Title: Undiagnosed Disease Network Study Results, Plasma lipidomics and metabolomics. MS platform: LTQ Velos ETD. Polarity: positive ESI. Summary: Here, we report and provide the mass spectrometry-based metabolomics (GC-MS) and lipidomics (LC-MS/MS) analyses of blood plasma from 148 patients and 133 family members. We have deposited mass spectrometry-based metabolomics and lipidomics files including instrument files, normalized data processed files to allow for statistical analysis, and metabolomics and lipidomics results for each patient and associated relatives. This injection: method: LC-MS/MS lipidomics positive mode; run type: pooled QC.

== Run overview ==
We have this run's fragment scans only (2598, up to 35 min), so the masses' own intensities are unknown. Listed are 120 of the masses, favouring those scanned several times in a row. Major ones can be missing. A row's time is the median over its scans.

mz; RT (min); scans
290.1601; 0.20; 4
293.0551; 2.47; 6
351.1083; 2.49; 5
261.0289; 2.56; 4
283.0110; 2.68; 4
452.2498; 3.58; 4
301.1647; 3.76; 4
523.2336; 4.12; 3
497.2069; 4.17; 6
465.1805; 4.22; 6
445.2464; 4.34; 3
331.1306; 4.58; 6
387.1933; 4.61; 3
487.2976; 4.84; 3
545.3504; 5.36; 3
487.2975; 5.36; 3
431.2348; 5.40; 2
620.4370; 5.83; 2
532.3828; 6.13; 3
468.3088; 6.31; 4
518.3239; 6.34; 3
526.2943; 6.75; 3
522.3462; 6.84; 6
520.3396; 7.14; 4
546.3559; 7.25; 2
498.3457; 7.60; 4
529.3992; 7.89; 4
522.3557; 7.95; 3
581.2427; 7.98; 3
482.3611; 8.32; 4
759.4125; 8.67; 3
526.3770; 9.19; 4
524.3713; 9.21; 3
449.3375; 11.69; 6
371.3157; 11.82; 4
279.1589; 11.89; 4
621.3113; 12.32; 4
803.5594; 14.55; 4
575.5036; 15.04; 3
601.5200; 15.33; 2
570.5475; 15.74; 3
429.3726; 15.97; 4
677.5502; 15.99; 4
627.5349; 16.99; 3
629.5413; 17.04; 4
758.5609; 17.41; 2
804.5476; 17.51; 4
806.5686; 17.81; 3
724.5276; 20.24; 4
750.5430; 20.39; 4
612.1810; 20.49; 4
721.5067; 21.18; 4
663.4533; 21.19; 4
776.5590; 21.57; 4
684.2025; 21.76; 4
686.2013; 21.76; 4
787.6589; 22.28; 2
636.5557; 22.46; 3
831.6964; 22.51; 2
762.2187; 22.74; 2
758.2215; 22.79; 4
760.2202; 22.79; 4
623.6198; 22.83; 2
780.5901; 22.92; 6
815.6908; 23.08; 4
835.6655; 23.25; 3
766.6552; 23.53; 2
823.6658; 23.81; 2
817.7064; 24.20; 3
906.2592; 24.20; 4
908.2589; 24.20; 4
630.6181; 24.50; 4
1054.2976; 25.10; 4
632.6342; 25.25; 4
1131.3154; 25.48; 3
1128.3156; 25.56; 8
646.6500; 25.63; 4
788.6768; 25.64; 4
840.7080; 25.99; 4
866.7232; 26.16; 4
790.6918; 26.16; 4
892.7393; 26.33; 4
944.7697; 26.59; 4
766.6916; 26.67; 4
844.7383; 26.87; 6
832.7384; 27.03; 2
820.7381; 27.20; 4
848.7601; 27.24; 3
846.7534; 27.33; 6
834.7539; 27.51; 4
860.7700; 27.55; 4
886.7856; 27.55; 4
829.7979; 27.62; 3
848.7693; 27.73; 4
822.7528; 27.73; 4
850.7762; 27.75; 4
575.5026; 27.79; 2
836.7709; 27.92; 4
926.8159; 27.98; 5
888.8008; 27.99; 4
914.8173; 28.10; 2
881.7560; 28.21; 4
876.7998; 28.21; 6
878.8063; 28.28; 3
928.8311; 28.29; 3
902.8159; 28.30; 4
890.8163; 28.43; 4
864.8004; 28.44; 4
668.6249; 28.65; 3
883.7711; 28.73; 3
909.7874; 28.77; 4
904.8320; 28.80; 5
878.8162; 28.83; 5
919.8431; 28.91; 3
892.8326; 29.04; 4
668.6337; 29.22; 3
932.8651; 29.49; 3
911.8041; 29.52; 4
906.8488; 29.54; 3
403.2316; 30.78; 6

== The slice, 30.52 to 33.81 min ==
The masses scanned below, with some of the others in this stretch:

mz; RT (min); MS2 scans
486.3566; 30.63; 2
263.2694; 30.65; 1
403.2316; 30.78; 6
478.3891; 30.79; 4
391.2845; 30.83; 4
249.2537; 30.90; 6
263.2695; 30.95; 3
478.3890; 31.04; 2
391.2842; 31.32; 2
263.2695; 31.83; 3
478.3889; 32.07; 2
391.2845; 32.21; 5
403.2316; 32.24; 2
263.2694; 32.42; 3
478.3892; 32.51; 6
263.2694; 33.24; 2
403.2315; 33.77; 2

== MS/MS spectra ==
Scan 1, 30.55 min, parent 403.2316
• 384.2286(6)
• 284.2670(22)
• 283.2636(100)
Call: Tentative formulas, best first: C20H35O8+, score 0.09.

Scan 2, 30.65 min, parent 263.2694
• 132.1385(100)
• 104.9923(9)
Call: Tentative composition C14H35N2O2+. Estimated probability 0.74.
Peak assignments: 132.1385: C7H18NO+ loss of C7H17NO

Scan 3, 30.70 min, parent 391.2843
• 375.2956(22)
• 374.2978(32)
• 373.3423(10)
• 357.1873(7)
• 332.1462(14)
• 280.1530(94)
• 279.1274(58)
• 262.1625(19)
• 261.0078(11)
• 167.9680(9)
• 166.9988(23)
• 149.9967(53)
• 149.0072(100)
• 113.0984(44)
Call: Tentative composition C24H39O4+. A better scan would help confirm this. Some main peaks are unassigned, so the spectrum may be mixed.

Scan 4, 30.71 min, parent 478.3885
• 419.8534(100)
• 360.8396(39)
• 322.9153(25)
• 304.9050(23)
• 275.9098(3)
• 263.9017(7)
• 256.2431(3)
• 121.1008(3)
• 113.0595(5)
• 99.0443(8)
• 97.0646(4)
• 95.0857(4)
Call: Tentative composition C29H52NO4+. A better scan would help confirm this. Some main peaks are unassigned, so the spectrum may be mixed.

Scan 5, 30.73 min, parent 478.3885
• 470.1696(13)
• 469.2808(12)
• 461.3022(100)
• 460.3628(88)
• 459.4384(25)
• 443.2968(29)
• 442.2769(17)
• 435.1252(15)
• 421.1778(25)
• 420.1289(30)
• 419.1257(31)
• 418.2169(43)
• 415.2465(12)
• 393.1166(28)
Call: Tentative composition C29H52NO4+. A better scan would help confirm this.

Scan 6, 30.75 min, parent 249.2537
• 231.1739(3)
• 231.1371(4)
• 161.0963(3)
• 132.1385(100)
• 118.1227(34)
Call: Small ions: 132.1385 C7H18NO+, 118.1227 C6H16NO+.

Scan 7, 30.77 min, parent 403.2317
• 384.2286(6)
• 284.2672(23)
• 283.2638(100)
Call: Tentative composition C20H35O8+. Estimated probability 0.54.

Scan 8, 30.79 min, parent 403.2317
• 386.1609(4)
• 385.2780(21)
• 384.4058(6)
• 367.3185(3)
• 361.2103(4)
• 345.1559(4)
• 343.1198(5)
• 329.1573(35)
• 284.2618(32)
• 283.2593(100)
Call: Tentative composition C20H35O8+. A better scan would help confirm this.

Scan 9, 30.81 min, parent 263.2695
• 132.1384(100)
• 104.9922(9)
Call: Tentative composition C14H35N2O2+. Estimated probability 0.74.
Peak assignments: 132.1384: C7H18NO+ loss of C7H17NO

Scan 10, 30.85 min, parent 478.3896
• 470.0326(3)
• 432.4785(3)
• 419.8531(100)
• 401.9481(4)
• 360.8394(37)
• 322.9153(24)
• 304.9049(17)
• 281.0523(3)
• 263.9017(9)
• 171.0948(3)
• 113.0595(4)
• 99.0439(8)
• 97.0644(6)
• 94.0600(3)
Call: Tentative composition C29H52NO4+. A better scan would help confirm this. Some main peaks are unassigned, so the spectrum may be mixed.

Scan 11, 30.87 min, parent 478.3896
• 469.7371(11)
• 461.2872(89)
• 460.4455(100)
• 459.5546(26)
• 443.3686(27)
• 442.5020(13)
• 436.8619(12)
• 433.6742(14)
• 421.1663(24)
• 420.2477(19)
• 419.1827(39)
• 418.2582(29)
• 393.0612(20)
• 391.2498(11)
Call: Tentative composition C29H52NO4+. A better scan would help confirm this.

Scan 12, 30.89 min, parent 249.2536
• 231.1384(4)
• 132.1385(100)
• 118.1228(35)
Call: Small ions: 132.1385 C7H18NO+, 118.1228 C6H16NO+.

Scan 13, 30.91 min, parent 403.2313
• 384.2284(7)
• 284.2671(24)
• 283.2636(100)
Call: Tentative composition C20H35O8+. A better scan would help confirm this. Estimated probability 0.53.

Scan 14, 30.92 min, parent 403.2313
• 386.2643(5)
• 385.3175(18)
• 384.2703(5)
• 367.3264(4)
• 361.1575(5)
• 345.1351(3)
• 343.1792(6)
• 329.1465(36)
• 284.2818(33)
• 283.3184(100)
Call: Tentative composition C20H35O8+. A better scan would help confirm this.

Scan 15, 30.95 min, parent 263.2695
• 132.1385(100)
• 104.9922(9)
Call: Tentative composition C14H35N2O2+. Estimated probability 0.74.
Peak assignments: 132.1385: C7H18NO+ loss of C7H17NO

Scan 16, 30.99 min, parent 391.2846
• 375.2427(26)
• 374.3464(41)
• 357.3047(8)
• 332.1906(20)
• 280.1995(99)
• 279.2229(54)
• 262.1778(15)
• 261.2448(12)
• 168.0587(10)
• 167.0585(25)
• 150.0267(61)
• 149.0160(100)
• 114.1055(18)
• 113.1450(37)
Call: The ion is C24H39O4+. A better scan would help confirm this. Some main peaks are unassigned, so the spectrum may be mixed.

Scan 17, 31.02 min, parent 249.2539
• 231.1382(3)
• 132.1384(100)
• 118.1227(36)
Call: Small ions: 132.1384 C7H18NO+, 118.1227 C6H16NO+.

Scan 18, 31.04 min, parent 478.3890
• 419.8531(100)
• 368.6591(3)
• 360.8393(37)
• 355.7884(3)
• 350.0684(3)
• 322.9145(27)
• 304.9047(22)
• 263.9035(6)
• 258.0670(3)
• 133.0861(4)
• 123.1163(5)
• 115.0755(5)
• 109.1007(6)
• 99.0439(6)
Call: Tentative composition C29H52NO4+. A better scan would help confirm this. Some main peaks are unassigned, so the spectrum may be mixed.

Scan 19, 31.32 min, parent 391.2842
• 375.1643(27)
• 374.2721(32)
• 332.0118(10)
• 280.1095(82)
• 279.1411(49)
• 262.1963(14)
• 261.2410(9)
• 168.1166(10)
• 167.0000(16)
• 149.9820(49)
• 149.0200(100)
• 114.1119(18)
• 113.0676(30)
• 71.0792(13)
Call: The ion is C24H39O4+. A better scan would help confirm this. Some main peaks are unassigned, so the spectrum may be mixed.

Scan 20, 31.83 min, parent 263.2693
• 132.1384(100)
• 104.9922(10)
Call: Tentative composition C14H35N2O2+. Estimated probability 0.74.
Peak assignments: 132.1384: C7H18NO+ loss of C7H17NO

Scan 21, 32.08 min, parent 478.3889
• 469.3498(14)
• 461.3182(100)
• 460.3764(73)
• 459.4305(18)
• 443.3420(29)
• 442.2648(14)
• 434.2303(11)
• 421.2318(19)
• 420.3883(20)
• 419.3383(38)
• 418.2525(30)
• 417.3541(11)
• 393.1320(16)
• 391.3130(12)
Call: Tentative composition C29H52NO4+.

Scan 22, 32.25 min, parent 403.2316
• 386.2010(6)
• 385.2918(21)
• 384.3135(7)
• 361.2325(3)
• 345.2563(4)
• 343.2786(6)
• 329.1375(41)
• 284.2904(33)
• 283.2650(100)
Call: Tentative composition C20H35O8+. A better scan would help confirm this.

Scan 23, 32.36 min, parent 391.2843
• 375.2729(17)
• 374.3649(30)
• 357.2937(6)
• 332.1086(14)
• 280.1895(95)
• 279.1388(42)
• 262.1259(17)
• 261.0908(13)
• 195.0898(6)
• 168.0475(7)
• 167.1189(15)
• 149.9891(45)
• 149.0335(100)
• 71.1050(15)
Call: The ion is C24H39O4+. A better scan would help confirm this. Some main peaks are unassigned, so the spectrum may be mixed.

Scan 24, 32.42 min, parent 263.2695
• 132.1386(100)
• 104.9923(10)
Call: Tentative composition C14H35N2O2+. Estimated probability 0.74.
Peak assignments: 132.1386: C7H18NO+ loss of C7H17NO

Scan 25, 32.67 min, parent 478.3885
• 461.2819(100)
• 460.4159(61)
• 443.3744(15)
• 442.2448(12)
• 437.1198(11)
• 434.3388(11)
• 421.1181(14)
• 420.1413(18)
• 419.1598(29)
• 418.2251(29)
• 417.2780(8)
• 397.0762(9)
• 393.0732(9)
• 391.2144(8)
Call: Tentative composition C29H52NO4+. A better scan would help confirm this.

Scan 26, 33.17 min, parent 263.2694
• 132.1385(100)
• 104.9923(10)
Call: Tentative composition C14H35N2O2+. Estimated probability 0.74.
Peak assignments: 132.1385: C7H18NO+ loss of C7H17NO

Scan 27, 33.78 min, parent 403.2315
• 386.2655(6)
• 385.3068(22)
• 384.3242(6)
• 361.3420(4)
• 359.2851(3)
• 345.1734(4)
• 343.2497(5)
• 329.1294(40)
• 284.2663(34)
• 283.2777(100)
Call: Tentative composition C20H35O8+. A better scan would help confirm this.

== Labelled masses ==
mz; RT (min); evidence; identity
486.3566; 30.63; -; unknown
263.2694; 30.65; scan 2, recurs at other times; tentatively C14H35N2O2+ (perhaps background, or a peak's tail)
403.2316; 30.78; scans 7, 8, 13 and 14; tentatively C20H35O8+
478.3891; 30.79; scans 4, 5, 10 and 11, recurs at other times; tentatively C29H52NO4+ (the spectrum may be mixed) (perhaps background, or a peak's tail)
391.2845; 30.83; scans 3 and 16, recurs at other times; tentatively C24H39O4+ (the spectrum may be mixed) (perhaps background, or a peak's tail)
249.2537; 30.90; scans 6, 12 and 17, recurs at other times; unknown (perhaps background, or a peak's tail)
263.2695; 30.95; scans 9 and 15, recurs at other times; tentatively C14H35N2O2+ (perhaps background, or a peak's tail)
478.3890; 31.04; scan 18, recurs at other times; tentatively C29H52NO4+ (the spectrum may be mixed) (perhaps background, or a peak's tail)
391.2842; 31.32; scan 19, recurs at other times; probably C24H39O4+ (the spectrum may be mixed) (perhaps background, or a peak's tail)
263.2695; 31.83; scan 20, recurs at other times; tentatively C14H35N2O2+ (perhaps background, or a peak's tail)
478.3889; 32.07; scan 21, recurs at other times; tentatively C29H52NO4+ (perhaps background, or a peak's tail)
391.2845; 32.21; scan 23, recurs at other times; probably C24H39O4+ (the spectrum may be mixed) (perhaps background, or a peak's tail)
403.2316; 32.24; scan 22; tentatively C20H35O8+
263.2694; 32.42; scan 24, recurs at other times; tentatively C14H35N2O2+ (perhaps background, or a peak's tail)
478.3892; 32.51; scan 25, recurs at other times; tentatively C29H52NO4+ (perhaps background, or a peak's tail)
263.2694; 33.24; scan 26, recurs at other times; tentatively C14H35N2O2+ (perhaps background, or a peak's tail)
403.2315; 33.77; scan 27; tentatively C20H35O8+